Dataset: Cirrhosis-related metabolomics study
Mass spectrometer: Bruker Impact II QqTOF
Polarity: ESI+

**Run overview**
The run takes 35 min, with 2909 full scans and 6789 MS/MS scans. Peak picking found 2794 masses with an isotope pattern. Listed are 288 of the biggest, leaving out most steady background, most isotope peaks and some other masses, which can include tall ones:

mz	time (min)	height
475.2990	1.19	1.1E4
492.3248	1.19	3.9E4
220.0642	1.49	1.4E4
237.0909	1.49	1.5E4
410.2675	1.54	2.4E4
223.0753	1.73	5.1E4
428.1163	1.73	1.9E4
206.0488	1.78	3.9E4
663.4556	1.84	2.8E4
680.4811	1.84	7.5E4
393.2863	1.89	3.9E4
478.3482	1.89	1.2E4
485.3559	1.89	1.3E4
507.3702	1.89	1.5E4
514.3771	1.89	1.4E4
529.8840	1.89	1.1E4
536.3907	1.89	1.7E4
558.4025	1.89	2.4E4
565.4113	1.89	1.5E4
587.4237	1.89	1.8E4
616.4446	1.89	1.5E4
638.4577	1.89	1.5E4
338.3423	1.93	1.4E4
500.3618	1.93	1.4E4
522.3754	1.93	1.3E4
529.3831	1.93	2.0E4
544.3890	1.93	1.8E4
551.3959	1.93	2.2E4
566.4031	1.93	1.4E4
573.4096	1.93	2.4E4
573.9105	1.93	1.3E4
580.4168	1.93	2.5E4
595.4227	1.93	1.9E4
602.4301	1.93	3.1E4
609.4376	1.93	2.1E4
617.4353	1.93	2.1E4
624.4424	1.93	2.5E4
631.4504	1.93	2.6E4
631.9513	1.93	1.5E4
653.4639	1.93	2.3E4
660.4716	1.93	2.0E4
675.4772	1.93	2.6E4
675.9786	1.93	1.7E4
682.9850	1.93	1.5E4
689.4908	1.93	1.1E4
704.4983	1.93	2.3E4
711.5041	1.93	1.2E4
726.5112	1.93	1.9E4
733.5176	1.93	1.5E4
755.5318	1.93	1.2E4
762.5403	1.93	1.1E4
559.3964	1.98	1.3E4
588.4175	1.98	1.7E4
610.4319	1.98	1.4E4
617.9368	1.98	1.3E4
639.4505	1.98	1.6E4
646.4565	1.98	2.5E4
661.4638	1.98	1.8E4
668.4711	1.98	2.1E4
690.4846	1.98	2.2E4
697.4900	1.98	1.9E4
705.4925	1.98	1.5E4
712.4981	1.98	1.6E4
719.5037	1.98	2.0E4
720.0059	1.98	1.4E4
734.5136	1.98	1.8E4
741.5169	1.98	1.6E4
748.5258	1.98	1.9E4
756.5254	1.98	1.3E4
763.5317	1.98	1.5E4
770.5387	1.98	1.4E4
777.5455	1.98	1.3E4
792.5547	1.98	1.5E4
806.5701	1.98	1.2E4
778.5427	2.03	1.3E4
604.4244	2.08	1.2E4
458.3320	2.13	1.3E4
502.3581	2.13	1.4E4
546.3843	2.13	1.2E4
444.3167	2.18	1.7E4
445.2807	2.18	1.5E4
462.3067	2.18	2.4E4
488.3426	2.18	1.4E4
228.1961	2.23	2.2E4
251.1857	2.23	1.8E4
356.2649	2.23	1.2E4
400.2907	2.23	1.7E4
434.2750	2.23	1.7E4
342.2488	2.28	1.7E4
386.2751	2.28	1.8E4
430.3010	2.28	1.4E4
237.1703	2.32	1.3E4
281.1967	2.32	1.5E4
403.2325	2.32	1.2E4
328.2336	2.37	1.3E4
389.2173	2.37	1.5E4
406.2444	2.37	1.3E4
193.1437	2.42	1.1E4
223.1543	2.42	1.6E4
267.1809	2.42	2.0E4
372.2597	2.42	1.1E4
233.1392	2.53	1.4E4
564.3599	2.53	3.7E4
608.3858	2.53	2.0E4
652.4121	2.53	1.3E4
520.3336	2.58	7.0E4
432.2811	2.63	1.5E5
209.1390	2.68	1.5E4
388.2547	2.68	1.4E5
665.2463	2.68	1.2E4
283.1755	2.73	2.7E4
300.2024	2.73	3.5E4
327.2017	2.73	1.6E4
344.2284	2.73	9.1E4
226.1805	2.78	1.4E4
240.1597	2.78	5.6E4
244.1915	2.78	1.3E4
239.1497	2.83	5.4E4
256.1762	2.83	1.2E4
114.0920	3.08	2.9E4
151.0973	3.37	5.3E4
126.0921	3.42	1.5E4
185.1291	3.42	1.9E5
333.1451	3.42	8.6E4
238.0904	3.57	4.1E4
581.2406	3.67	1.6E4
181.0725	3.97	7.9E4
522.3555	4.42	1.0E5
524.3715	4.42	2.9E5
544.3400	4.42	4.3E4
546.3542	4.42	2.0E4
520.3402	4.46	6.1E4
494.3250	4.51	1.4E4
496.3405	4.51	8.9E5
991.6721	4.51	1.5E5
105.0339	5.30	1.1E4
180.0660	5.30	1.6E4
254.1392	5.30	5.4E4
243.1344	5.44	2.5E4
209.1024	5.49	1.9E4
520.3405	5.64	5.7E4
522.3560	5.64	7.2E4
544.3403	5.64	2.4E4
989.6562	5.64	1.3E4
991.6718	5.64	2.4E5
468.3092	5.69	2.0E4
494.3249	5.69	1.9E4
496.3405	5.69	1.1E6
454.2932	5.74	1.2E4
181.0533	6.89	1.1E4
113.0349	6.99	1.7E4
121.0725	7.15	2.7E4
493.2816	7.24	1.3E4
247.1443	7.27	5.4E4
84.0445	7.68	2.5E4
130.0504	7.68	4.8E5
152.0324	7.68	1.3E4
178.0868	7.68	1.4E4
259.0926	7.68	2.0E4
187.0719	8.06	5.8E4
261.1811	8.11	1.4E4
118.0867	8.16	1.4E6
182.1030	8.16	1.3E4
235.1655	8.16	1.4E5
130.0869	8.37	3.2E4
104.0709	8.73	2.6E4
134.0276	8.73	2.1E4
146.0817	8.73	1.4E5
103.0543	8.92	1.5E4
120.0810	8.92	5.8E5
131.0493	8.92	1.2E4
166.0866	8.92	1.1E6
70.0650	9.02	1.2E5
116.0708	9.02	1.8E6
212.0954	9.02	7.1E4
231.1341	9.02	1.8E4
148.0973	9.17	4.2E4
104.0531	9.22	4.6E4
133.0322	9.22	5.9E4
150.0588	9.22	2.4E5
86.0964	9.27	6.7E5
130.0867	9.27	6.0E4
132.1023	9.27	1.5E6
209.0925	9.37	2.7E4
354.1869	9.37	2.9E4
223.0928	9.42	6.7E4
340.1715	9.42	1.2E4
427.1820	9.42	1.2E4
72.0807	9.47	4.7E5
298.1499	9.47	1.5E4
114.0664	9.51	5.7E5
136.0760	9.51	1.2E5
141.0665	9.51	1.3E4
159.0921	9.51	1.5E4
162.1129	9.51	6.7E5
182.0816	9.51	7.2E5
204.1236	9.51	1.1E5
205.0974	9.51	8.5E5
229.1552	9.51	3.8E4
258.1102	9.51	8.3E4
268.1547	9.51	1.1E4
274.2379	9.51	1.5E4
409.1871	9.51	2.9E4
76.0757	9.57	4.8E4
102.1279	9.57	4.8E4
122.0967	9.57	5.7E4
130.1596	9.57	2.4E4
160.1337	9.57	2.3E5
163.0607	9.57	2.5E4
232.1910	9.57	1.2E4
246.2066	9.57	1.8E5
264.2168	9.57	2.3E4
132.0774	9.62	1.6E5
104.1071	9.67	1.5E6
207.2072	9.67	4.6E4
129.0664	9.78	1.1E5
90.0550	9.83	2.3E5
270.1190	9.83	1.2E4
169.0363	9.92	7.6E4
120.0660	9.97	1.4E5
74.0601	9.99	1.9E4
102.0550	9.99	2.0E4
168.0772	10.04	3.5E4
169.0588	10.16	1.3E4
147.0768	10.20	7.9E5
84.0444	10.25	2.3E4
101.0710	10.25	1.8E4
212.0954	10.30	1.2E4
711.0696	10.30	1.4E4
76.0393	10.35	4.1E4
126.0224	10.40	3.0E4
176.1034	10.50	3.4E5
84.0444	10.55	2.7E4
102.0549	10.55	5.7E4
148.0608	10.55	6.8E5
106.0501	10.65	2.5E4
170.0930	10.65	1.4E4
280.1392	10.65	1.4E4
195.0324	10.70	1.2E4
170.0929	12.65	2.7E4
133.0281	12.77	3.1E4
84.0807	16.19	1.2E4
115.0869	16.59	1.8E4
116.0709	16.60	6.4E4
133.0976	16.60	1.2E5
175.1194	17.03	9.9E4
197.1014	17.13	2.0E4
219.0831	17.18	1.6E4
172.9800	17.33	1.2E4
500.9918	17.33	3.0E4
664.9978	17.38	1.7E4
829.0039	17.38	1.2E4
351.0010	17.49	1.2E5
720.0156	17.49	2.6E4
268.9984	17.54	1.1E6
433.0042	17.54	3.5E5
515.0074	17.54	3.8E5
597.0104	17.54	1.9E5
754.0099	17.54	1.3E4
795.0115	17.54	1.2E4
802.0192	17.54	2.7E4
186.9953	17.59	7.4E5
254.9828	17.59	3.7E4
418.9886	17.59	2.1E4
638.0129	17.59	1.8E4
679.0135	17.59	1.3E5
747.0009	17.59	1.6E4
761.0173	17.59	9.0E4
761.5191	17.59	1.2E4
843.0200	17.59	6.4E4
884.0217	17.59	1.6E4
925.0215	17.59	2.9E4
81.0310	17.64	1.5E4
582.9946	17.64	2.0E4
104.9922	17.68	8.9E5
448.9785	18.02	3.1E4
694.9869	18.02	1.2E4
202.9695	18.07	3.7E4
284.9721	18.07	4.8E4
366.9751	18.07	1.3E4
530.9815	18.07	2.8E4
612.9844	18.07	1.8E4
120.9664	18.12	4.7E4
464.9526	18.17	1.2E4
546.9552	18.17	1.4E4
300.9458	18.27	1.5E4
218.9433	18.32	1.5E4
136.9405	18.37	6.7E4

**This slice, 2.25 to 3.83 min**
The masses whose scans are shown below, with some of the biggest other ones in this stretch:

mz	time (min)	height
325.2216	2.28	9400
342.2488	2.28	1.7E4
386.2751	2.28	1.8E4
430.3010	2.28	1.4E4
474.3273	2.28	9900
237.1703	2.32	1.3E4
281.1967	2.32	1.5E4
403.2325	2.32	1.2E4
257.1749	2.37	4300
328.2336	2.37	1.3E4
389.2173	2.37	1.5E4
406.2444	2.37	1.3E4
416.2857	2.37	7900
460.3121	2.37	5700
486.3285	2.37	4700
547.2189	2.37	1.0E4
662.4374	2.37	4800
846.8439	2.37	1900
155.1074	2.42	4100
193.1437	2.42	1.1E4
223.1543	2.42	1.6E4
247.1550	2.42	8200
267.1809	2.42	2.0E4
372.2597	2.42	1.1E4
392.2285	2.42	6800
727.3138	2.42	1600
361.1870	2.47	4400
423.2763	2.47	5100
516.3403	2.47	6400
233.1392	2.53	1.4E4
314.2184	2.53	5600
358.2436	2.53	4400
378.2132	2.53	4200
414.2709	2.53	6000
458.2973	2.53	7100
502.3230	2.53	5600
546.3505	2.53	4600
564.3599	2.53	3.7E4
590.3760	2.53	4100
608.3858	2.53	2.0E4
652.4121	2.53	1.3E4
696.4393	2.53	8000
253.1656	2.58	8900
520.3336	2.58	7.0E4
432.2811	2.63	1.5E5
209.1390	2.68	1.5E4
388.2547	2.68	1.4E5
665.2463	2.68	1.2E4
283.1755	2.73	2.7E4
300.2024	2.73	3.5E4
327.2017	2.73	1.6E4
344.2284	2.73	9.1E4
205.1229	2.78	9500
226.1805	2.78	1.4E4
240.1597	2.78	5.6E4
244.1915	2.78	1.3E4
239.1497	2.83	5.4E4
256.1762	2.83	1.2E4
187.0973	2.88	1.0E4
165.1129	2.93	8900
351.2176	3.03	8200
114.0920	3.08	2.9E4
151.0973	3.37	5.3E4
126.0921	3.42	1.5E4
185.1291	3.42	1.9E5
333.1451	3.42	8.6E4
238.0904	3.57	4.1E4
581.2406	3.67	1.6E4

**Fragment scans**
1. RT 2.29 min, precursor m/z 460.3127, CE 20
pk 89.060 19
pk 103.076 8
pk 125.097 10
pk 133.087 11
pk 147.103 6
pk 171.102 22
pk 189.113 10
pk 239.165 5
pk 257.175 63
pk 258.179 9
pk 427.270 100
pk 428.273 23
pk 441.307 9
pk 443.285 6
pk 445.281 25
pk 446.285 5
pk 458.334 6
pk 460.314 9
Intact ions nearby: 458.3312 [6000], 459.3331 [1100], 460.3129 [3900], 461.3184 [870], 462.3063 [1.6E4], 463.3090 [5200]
Tentative composition C20H46NO10+. Much of the strong signal is not assigned to this ion.

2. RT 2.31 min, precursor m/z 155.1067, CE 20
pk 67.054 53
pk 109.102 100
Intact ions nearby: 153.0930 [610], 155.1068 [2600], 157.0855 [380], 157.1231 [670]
Ion C9H15O2+, likely [M+H]+ of C9H14O2; structure open. This scan alone may not settle the call. Confidence 0.84.
Annotated peaks: 67.054 C5H7+ loss of C4H8O2 | 109.102 C8H13+ loss of CH2O2

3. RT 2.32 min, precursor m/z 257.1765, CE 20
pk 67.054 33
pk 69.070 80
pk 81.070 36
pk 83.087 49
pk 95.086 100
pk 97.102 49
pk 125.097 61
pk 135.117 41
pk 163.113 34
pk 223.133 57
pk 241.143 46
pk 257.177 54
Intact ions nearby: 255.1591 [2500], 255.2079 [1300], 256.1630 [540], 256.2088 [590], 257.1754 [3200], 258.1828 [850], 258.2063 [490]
Ion C14H25O4+, likely [M+H]+ of C14H24O4; structure open. This scan alone may not settle the call. Confidence 0.81.
Candidates for C14H24O4 [M+H]+, with the chance of each: 0.27 1,7-dioxacyclohexadecane-8,16-dione, O=C1CCCCCCCC(=O)OCCCCCO1 | 0.22 3,3-dimethyl-1,5-dioxacyclotetradecane-6,14-dione, CC1(C)COC(=O)CCCCCCCC(=O)OC1 | 0.51 none of these
Annotated peaks: 67.054 C5H7+ | 69.070 C5H9+ | 81.070 C6H9+ | 83.087 C6H11+ | 95.086 C7H11+ | 97.102 C7H13+ | 125.097 C8H13O+ | 135.117 C10H15+ | 163.113 C11H15O+ | 223.133 C13H19O3+ | 241.143 C13H21O4+ loss of CH4 | 257.177 C14H25O4+ (precursor)

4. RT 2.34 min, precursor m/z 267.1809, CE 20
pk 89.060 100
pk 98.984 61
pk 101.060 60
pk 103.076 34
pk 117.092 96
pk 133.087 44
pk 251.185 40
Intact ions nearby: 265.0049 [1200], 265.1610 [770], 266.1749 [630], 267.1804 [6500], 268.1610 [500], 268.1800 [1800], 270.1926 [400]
Ion C12H27O6+, likely [M+H]+ of C12H26O6; structure open. Confidence 0.76.
Annotated peaks: 89.060 C4H9O2+ | 101.060 C5H9O2+ | 103.076 C5H11O2+ | 117.092 C6H13O2+ | 133.087 C6H13O3+

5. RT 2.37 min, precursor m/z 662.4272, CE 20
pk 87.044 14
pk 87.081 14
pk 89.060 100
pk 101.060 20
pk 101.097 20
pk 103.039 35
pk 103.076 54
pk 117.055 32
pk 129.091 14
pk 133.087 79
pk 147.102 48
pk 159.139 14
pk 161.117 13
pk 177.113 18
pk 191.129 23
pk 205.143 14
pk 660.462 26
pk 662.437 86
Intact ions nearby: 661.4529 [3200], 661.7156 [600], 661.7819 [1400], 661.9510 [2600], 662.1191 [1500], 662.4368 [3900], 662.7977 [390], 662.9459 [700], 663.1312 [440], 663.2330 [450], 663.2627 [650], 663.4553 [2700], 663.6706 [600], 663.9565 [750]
Small ions: 89.060 C4H9O2+, 87.044 C4H7O2+. Often a marker: 89.060 (polyethylene glycol unit); isomers are possible.

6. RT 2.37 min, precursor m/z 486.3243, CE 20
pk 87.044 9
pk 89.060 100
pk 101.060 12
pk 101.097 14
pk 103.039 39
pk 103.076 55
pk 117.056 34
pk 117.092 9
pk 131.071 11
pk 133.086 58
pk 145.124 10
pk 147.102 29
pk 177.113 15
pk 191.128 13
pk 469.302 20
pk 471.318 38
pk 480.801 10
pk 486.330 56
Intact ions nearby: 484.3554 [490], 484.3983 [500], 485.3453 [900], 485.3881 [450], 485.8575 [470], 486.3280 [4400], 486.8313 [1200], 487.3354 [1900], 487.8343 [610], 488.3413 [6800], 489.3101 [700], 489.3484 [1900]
Small ions: 89.060 C4H9O2+, 87.044 C4H7O2+. Often a marker: 89.060 (polyethylene glycol unit); isomers are possible.

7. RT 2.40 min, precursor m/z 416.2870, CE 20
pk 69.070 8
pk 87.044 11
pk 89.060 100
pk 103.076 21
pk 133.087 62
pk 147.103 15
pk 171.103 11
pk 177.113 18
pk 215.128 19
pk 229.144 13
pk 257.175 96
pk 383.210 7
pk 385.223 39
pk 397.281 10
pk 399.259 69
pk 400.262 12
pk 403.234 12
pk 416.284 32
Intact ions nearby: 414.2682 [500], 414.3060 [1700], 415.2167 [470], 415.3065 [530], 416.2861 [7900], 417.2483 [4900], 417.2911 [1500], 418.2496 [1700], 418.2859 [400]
Ion C18H42NO9+, likely [M+NH4]+ of C18H38O9; structure open. Confidence 0.86. Likely class: Organooxygen compounds. This scan alone may not settle the call.
Candidates for C18H38O9 [M+NH4]+, with the chance of each: 0.17 COCCOCCOCCOCCOCCOCCOCCOCCOC | 0.07 COCCOCCOCCOCCOCCOCCOCCOCCCO | 0.76 none of these
Annotated peaks: 69.070 C5H9+ | 87.044 C4H7O2+ | 89.060 C4H9O2+ | 103.076 C5H11O2+ | 133.087 C6H13O3+ | 147.103 C7H15O3+ | 171.103 C9H15O3+ | 177.113 C8H17O4+ | 215.128 C11H19O4+ | 399.259 C18H39O9+ loss of NH3 | 416.284 C18H42NO9+ (precursor)

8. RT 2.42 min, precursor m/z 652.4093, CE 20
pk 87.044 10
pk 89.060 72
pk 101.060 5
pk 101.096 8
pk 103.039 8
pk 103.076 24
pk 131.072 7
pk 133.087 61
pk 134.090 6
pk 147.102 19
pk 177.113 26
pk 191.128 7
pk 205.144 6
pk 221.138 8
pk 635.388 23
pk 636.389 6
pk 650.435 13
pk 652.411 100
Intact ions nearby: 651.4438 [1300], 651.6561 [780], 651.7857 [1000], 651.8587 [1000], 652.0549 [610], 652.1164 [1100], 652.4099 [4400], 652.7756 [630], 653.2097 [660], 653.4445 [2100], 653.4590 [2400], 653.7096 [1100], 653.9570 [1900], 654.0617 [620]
[M+NH4]+ of C28H58O15, probably HO-PEG14-OH, OCCOCCOCCOCCOCCOCCOCCOCCOCCOCCOCCOCCOCCOCCO. Confidence 0.81. Likely class: Organooxygen compounds. The spectrum may be mixed.
Candidates for C28H58O15 [M+NH4]+, with the chance of each: 0.81 HO-PEG14-OH, OCCOCCOCCOCCOCCOCCOCCOCCOCCOCCOCCOCCOCCOCCO | 0.19 none of these
Annotated peaks: 87.044 C4H7O2+ | 89.060 C4H9O2+ (piece *CCOCCO) | 101.060 C5H9O2+ | 101.096 C6H13O+ | 103.039 C4H7O3+ | 103.076 C5H11O2+ | 131.072 C6H11O3+ | 133.087 C6H13O3+ (piece *CCOCCOCCO) | 147.102 C7H15O3+ | 177.113 C8H17O4+ (piece *CCOCCOCCOCCO) | 191.128 C9H19O4+ | 205.144 C10H21O4+ | 221.138 C10H21O5+ (piece *CCOCCOCCOCCOCCO) | 635.388 C28H59O15+ loss of NH3 | 652.411 C28H62NO15+ (precursor)

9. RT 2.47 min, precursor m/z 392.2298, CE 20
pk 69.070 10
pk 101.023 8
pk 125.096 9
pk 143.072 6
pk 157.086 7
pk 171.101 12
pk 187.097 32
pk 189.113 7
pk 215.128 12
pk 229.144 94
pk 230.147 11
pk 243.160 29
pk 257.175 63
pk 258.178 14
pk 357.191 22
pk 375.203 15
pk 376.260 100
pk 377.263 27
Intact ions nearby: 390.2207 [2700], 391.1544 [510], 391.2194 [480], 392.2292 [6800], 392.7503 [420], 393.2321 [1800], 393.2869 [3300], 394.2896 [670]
Neutral losses: NH3 to 375.203, H2O + NH3 to 357.191. Small ions: 69.070 C5H9+.

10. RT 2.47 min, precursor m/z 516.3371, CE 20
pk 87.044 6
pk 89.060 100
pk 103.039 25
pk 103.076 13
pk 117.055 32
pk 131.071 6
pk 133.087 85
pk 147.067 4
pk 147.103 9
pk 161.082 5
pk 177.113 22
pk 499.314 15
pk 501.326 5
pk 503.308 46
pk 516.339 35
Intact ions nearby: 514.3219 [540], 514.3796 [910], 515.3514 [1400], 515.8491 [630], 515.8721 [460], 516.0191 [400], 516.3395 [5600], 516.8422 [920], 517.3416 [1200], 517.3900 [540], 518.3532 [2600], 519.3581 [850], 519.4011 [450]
Ion C23H50NO11+, likely [M+NH4]+ of C23H46O11; structure open. Confidence 0.98.
Candidates for C23H46O11 [M+NH4]+, with the chance of each: 0.36 CCCCOCCOCCOCCOCCOCCOCCOCCOCCOCC(=O)OC | 0.13 CC(C)(C)OC(=O)CCOCCOCCOCCOCCOCCOCCOCCOCCO | 0.05 COCCOCCOCCOCCOCCOCCOCCOCCOCC(=O)OC(C)(C)C | 0.05 CCCCOCCOCCOCCOCCOCCOCCOCCOCCOCCC(=O)O | 0.41 none of these
Annotated peaks: 87.044 C4H7O2+ | 89.060 C4H9O2+ | 103.039 C4H7O3+ | 103.076 C5H11O2+ | 117.055 C5H9O3+ | 131.071 C6H11O3+ | 133.087 C6H13O3+ | 147.067 C6H11O4+ | 147.103 C7H15O3+ | 161.082 C7H13O4+ | 177.113 C8H17O4+ | 499.314 C23H47O11+ loss of NH3 | 516.339 C23H50NO11+ (precursor)

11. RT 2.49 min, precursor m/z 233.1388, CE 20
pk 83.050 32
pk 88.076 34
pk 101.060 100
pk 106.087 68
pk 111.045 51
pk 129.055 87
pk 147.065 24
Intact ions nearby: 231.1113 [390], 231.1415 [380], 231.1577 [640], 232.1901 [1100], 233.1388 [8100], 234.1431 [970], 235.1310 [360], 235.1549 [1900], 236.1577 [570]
Ion C11H21O5+, likely [M+H]+ of C11H20O5; structure open. Confidence 0.94.
Candidates for C11H20O5 [M+H]+, with the chance of each: 0.28 neopentyl glycol adipate, CC(C)(CO)COC(=O)CCCCC(=O)O | 0.03 6-(5-hydroxypentoxy)-6-oxohexanoic acid, O=C(O)CCCCC(=O)OCCCCCO | 0.69 none of these
Annotated peaks: 83.050 C5H7O+ | 101.060 C5H9O2+ | 111.045 C6H7O2+ | 129.055 C6H9O3+ | 147.065 C6H11O4+ loss of C5H10O

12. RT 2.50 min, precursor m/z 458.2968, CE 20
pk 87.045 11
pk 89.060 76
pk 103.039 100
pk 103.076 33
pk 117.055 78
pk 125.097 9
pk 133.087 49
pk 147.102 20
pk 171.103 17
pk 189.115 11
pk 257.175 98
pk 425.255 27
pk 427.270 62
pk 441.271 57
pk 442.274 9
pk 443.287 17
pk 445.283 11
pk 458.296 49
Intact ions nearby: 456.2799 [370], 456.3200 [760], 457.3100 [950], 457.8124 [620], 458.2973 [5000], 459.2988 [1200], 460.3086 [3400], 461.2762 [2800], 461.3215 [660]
Ion C20H44NO10+, likely [M+NH4]+ of C20H40O10; structure open. Confidence 0.97.
Candidates for C20H40O10 [M+NH4]+, with the chance of each: 0.16 COC(=O)COCCOCCOCCOCCOCCOCCOCCOC(C)C | 0.12 CC(C)(C)OC(=O)COCCOCCOCCOCCOCCOCCOCCO | 0.72 none of these
Annotated peaks: 87.045 C4H7O2+ | 89.060 C4H9O2+ | 103.039 C4H7O3+ | 103.076 C5H11O2+ | 117.055 C5H9O3+ | 125.097 C8H13O+ | 133.087 C6H13O3+ | 147.102 C7H15O3+ | 171.103 C9H15O3+ | 441.271 C20H41O10+ loss of NH3 | 458.296 C20H44NO10+ (precursor)

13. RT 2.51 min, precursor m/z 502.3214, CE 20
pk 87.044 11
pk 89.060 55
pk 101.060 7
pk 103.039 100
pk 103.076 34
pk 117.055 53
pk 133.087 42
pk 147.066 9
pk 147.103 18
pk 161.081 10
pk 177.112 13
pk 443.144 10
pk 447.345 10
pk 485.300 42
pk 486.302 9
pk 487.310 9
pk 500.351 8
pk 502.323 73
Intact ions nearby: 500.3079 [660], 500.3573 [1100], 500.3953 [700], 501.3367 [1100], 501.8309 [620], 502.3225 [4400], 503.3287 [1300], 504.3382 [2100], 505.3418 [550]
Ion C22H48NO11+, likely [M+NH4]+ of C22H44O11; structure open. Confidence 0.99. Likely class: Carboxylic acids and derivatives.
Candidates for C22H44O11 [M+NH4]+, with the chance of each: 0.27 COC(=O)COCCOCCOCCOCCOCCOCCOCCOCCOC(C)C | 0.11 CC(C)(C)OC(=O)COCCOCCOCCOCCOCCOCCOCCOCCO | 0.06 COCCOCCOCCOCCOCCOCCOCCOCCOCC(=O)OC(C)C (in silico) | 0.56 none of these
Annotated peaks: 87.044 C4H7O2+ | 89.060 C4H9O2+ | 101.060 C5H9O2+ | 103.039 C4H7O3+ | 103.076 C5H11O2+ | 117.055 C5H9O3+ | 133.087 C6H13O3+ | 147.066 C6H11O4+ | 147.103 C7H15O3+ | 161.081 C7H13O4+ | 177.112 C8H17O4+ | 485.300 C22H45O11+ loss of NH3 | 502.323 C22H48NO11+ (precursor)

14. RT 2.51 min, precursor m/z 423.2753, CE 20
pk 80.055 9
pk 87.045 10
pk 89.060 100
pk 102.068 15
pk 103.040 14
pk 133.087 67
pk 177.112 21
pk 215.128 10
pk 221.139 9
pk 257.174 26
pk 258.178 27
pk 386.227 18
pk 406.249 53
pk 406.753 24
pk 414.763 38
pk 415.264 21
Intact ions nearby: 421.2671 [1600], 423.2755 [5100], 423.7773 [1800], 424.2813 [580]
Neutral losses: NH3 to 406.249. Small ions: 89.060 C4H9O2+, 87.045 C4H7O2+. Often a marker: 89.060 (polyethylene glycol unit); isomers are possible.

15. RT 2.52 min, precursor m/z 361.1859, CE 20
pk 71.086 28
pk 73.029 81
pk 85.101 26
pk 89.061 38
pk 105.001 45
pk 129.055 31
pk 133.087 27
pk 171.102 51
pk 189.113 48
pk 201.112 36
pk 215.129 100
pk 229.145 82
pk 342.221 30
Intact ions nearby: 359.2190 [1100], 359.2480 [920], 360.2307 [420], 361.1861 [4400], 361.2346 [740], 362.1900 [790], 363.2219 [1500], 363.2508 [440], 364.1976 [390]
Tentative composition C15H30NaO8+. Another ion of the same compound would help confirm this. Confidence 0.65.
Annotated peaks: 71.086 C5H11+ | 73.029 C3H5O2+ | 85.101 C6H13+ | 89.061 C4H9O2+ | 129.055 C6H9O3+ | 133.087 C6H13O3+ | 171.102 C9H15O3+ | 189.113 C9H17O4+ | 215.129 C11H19O4+ | 229.145 C12H21O4+

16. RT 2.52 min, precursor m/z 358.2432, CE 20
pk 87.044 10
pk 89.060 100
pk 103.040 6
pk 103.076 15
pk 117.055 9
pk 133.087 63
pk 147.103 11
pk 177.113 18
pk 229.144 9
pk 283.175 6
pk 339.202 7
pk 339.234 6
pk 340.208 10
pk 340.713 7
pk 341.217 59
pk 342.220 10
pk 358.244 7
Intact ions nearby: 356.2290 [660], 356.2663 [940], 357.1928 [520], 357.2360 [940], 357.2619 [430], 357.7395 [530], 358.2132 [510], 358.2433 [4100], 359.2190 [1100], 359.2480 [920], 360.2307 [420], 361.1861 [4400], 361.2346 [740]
Ion C15H36NO8+, likely [M+NH4]+ of C15H32O8; structure open. Confidence 0.96. Likely class: Organooxygen compounds.
Annotated peaks: 87.044 C4H7O2+ | 89.060 C4H9O2+ | 103.040 C4H7O3+ | 103.076 C5H11O2+ | 117.055 C5H9O3+ | 133.087 C6H13O3+ | 147.103 C7H15O3+ | 177.113 C8H17O4+ | 229.144 C12H21O4+ | 283.175 C12H27O7+ loss of C3H9NO | 341.217 C15H33O8+ loss of NH3 | 358.244 C15H36NO8+ (precursor)

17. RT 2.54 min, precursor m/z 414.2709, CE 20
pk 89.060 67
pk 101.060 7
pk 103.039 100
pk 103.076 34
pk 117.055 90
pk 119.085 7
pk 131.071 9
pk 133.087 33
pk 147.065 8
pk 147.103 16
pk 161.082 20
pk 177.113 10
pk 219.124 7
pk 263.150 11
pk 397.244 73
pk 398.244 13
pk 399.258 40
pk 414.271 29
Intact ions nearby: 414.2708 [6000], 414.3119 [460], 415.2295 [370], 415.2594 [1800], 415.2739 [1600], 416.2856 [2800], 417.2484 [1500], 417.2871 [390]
Ion C18H40NO9+, likely [M+NH4]+ of C18H36O9; structure open. Confidence 0.99. Likely class: Carboxylic acids and derivatives.
Candidates for C18H36O9 [M+NH4]+, with the chance of each: 0.38 COC(=O)COCCOCCOCCOCCOCCOCCOC(C)C | 0.06 CC(C)(C)OC(=O)COCCOCCOCCOCCOCCOCCO | 0.56 none of these
Annotated peaks: 89.060 C4H9O2+ | 101.060 C5H9O2+ | 103.039 C4H7O3+ | 103.076 C5H11O2+ | 117.055 C5H9O3+ | 119.085 C9H11+ | 131.071 C6H11O3+ | 133.087 C6H13O3+ | 147.065 C6H11O4+ | 147.103 C7H15O3+ | 161.082 C7H13O4+ | 177.113 C8H17O4+ | 219.124 C10H19O5+ | 397.244 C18H37O9+ loss of NH3 | 414.271 C18H40NO9+ (precursor)

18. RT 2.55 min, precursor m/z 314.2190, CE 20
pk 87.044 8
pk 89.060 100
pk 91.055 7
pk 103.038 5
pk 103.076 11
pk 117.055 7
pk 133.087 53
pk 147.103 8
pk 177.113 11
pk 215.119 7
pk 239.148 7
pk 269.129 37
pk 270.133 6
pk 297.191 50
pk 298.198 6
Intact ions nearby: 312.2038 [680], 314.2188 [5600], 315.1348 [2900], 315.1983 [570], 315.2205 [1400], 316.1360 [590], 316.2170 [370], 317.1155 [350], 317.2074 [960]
Ion C13H32NO7+, likely [M+NH4]+ of C13H28O7; structure open. Confidence 0.97. Likely class: Organooxygen compounds.
Annotated peaks: 87.044 C4H7O2+ | 89.060 C4H9O2+ | 91.055 C7H7+ | 103.038 C4H7O3+ | 103.076 C5H11O2+ | 117.055 C5H9O3+ | 133.087 C6H13O3+ | 147.103 C7H15O3+ | 239.148 C10H23O6+ loss of C3H9NO | 297.191 C13H29O7+ loss of NH3

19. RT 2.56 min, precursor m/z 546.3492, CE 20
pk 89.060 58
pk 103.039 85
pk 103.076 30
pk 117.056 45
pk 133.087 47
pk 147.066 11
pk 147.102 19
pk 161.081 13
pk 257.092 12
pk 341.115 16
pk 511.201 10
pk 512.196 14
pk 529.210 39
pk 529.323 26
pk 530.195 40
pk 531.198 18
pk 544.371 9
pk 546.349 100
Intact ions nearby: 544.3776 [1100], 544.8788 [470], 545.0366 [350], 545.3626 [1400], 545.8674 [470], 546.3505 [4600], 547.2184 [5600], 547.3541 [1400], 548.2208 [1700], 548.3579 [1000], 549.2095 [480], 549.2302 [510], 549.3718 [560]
Ion C24H52NO12+, likely [M+NH4]+ of C24H48O12; structure open. Confidence 0.98. Likely class: Carboxylic acids and derivatives.
Candidates for C24H48O12 [M+NH4]+, with the chance of each: 0.14 COC(=O)COCCOCCOCCOCCOCCOCCOCCOCCOCCOC(C)C | 0.08 CC(C)(C)OC(=O)COCCOCCOCCOCCOCCOCCOCCOCCOCCO | 0.04 COCCOCCOCCOCCOCCOCCOCCOCCOCCOCC(=O)OC(C)C (in silico) | 0.74 none of these
Annotated peaks: 89.060 C4H9O2+ | 103.039 C4H7O3+ | 103.076 C5H11O2+ | 117.056 C5H9O3+ | 133.087 C6H13O3+ | 147.066 C6H11O4+ | 147.102 C7H15O3+ | 161.081 C7H13O4+ | 529.323 C24H49O12+ loss of NH3 | 546.349 C24H52NO12+ (precursor)

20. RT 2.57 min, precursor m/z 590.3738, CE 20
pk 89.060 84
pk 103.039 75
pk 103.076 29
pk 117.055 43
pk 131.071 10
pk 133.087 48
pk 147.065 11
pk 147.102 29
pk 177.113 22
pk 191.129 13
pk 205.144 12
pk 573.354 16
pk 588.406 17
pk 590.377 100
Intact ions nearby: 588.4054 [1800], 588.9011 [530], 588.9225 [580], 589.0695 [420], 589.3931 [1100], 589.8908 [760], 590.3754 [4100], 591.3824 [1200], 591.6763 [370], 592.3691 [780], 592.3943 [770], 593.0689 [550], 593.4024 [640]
Ion C26H56NO13+, likely [M+NH4]+ of C26H52O13; structure open. Confidence 0.96. Likely class: Carboxylic acids and derivatives.
Candidates for C26H52O13 [M+NH4]+, with the chance of each: 0.07 COC(=O)COCCOCCOCCOCCOCCOCCOCCOCCOCCOCCOC(C)C | 0.05 CC(C)(C)OC(=O)COCCOCCOCCOCCOCCOCCOCCOCCOCCOCCO | 0.88 none of these
Annotated peaks: 89.060 C4H9O2+ | 103.039 C4H7O3+ | 103.076 C5H11O2+ | 117.055 C5H9O3+ | 131.071 C6H11O3+ | 133.087 C6H13O3+ | 147.065 C6H11O4+ | 147.102 C7H15O3+ | 177.113 C8H17O4+ | 191.129 C9H19O4+ | 205.144 C10H21O4+ | 573.354 C26H53O13+ loss of NH3 | 590.377 C26H56NO13+ (precursor)

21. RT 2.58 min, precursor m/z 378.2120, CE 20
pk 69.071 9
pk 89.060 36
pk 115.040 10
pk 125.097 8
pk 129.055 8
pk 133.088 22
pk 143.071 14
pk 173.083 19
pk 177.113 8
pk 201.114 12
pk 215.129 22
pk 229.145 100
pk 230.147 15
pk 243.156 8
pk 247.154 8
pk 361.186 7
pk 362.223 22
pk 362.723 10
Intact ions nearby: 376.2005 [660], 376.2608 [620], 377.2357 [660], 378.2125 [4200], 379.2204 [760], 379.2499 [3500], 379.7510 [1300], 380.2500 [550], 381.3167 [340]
The ion is C15H33NNaO8+. Another ion of the same compound would help confirm this. Confidence 0.93.
Annotated peaks: 69.071 C5H9+ | 89.060 C4H9O2+ | 115.040 C5H7O3+ | 125.097 C8H13O+ | 129.055 C6H9O3+ | 133.088 C6H13O3+ | 143.071 C7H11O3+ | 173.083 C8H13O4+ | 177.113 C8H17O4+ | 201.114 C10H17O4+ | 229.145 C12H21O4+ | 243.156 C11H24NaO4+ | 247.154 C12H23O5+ | 361.186 C15H30NaO8+ loss of NH3

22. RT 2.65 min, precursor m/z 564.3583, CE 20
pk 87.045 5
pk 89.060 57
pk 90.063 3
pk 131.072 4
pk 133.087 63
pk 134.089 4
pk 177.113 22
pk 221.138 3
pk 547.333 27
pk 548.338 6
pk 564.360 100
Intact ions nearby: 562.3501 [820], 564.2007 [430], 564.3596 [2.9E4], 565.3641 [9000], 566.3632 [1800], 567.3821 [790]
C24H50O13, seen as [M+NH4]+. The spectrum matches dodecaethylene glycol, OCCOCCOCCOCCOCCOCCOCCOCCOCCOCCOCCOCCO (MSI level 2). No standard was run, so an isomer is possible. (Organic oxygen compounds > Organooxygen compounds).
Annotated peaks: 87.045 C4H7O2+ | 89.060 C4H9O2+ (piece *CCOCCO) | 131.072 C6H11O3+ | 133.087 C6H13O3+ (piece *CCOCCOCCO) | 177.113 C8H17O4+ (piece *CCOCCOCCOCCO) | 221.138 C10H21O5+ (piece *CCOCCOCCOCCOCCO) | 547.333 C24H51O13+ loss of NH3 | 564.360 C24H54NO13+ (precursor)

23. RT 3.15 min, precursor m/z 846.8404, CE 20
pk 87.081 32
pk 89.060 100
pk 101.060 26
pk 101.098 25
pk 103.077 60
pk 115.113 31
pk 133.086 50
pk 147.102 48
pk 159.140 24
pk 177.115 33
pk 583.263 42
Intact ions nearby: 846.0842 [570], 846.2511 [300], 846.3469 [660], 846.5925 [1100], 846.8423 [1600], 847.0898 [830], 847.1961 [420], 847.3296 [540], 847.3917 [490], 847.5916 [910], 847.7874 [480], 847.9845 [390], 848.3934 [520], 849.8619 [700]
Small ions: 101.098 C6H13O+, 89.060 C4H9O2+. Often a marker: 89.060 (polyethylene glycol unit); isomers are possible. The spectrum may be mixed.

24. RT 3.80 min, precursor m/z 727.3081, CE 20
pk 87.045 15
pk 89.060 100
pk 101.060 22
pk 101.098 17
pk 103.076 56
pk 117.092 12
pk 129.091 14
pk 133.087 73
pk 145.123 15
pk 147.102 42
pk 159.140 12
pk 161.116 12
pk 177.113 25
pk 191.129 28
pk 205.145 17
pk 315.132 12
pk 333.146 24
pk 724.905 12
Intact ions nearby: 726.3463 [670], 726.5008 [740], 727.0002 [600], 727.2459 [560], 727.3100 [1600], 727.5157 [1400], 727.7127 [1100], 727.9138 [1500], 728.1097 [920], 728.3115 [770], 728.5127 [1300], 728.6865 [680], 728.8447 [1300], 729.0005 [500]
Candidate ion formulas, none certain: C31H51O19+ 0.11. Small ions: 89.060 C4H9O2+, 87.045 C4H7O2+. Often a marker: 89.060 (polyethylene glycol unit); isomers are possible. The spectrum may be mixed.

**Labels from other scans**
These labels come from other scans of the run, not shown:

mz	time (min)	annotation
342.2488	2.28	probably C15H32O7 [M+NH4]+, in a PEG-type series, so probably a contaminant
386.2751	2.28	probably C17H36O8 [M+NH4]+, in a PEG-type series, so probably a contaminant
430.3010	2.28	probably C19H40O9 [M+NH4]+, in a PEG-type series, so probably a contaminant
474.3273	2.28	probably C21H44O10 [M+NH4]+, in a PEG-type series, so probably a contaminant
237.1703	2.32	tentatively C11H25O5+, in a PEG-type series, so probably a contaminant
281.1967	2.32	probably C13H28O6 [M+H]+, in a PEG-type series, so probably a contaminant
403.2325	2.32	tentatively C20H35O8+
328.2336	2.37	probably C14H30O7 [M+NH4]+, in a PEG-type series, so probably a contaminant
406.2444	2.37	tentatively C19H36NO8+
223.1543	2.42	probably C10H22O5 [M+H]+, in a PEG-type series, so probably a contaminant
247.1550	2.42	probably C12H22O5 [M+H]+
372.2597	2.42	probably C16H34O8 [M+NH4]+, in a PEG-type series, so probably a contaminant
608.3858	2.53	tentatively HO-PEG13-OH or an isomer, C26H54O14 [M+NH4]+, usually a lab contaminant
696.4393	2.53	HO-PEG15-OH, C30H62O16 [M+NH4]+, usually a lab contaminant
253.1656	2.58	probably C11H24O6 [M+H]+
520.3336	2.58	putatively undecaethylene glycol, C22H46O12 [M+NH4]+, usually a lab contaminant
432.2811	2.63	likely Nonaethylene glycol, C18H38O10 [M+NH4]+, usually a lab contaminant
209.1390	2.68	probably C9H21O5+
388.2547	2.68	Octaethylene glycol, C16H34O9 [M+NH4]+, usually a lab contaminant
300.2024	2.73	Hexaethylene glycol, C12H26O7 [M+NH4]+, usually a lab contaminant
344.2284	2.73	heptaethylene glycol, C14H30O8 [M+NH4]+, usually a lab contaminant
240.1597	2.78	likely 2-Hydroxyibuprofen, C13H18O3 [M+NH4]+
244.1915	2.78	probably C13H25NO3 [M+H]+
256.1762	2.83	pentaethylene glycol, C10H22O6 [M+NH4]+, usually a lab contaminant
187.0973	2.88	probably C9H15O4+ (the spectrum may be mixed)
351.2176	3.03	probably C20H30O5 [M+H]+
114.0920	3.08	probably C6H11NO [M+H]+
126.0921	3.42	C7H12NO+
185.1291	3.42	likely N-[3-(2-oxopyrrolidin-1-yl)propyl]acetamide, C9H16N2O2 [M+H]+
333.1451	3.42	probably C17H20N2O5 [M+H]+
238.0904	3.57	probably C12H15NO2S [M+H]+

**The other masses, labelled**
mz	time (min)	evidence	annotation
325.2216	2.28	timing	probably [M+H]+ of the molecule that gives 342.2488 (C15H32O7), in a PEG-type series, so probably a contaminant
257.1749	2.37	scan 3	probably C14H24O4 [M+H]+
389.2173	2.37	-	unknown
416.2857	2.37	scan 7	probably C18H38O9 [M+NH4]+, in a PEG-type series, so probably a contaminant
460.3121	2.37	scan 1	tentatively C20H46NO10+ (the spectrum may be mixed), in a PEG-type series, so probably a contaminant
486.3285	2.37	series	likely a PEG-type polymer or detergent, one of a series with steps of C2H4O
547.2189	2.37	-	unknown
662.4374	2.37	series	likely a PEG-type polymer or detergent, one of a series with steps of C2H4O
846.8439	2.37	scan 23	unknown
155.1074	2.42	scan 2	probably C9H14O2 [M+H]+
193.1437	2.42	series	likely a PEG-type polymer or detergent, one of a series with steps of C2H4O
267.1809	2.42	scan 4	probably C12H26O6 [M+H]+, in a PEG-type series, so probably a contaminant
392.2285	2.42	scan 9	unknown
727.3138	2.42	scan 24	unknown
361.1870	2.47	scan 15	tentatively C15H30NaO8+
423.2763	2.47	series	likely a PEG-type polymer or detergent, one of a series with steps of C2H4O
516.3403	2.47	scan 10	probably C23H46O11 [M+NH4]+, in a PEG-type series, so probably a contaminant
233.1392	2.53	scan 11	probably C11H20O5 [M+H]+
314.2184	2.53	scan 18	probably C13H28O7 [M+NH4]+
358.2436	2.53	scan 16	probably C15H32O8 [M+NH4]+
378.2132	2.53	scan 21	probably C15H33NNaO8+
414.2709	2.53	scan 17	probably C18H36O9 [M+NH4]+, in a PEG-type series, so probably a contaminant
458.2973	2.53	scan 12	probably C20H40O10 [M+NH4]+, in a PEG-type series, so probably a contaminant
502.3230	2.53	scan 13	probably C22H44O11 [M+NH4]+, in a PEG-type series, so probably a contaminant
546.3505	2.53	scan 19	probably C24H48O12 [M+NH4]+, in a PEG-type series, so probably a contaminant
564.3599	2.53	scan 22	putatively dodecaethylene glycol, C24H50O13 [M+NH4]+, usually a lab contaminant
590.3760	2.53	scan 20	probably C26H52O13 [M+NH4]+, in a PEG-type series, so probably a contaminant
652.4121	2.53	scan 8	likely HO-PEG14-OH, C28H58O15 [M+NH4]+ (the spectrum may be mixed), usually a lab contaminant
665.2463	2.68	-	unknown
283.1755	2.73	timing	probably [M+H]+ of the molecule that gives 300.2024 (Hexaethylene glycol), usually a lab contaminant
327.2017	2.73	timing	probably [M+H]+ of the molecule that gives 344.2284 (heptaethylene glycol), usually a lab contaminant
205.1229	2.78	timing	probably [M+H-H2O]+ of the molecule that gives 240.1597 (likely 2-Hydroxyibuprofen)
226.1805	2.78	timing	probably [M+H-H2O]+ of the molecule that gives 244.1915 (C13H25NO3)
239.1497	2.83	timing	probably [M+H]+ of the molecule that gives 256.1762 (pentaethylene glycol), usually a lab contaminant
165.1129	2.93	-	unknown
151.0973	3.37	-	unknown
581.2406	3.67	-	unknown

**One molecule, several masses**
- At 2.28 min, 2 masses probably come from one molecule, C15H32O7, in a PEG-type series, so probably a contaminant: 342.2488 [M+NH4]+ and 325.2216 [M+H]+.
- At 2.73 min, 2 masses probably come from one molecule, heptaethylene glycol (C14H30O8), usually a lab contaminant: 344.2284 [M+NH4]+ and 327.2017 [M+H]+.
- At 2.73 min, 2 masses probably come from one molecule, Hexaethylene glycol (C12H26O7), usually a lab contaminant: 300.2024 [M+NH4]+ and 283.1755 [M+H]+.
- At 2.78 min, 2 masses probably come from one molecule, likely 2-Hydroxyibuprofen (C13H18O3): 240.1597 [M+NH4]+ and 205.1229 [M+H-H2O]+.
- At 2.78 min, 2 masses probably come from one molecule, C13H25NO3: 244.1915 [M+H]+ and 226.1805 [M+H-H2O]+.
- At 2.83 min, 2 masses probably come from one molecule, pentaethylene glycol (C10H22O6), usually a lab contaminant: 256.1762 [M+NH4]+ and 239.1497 [M+H]+.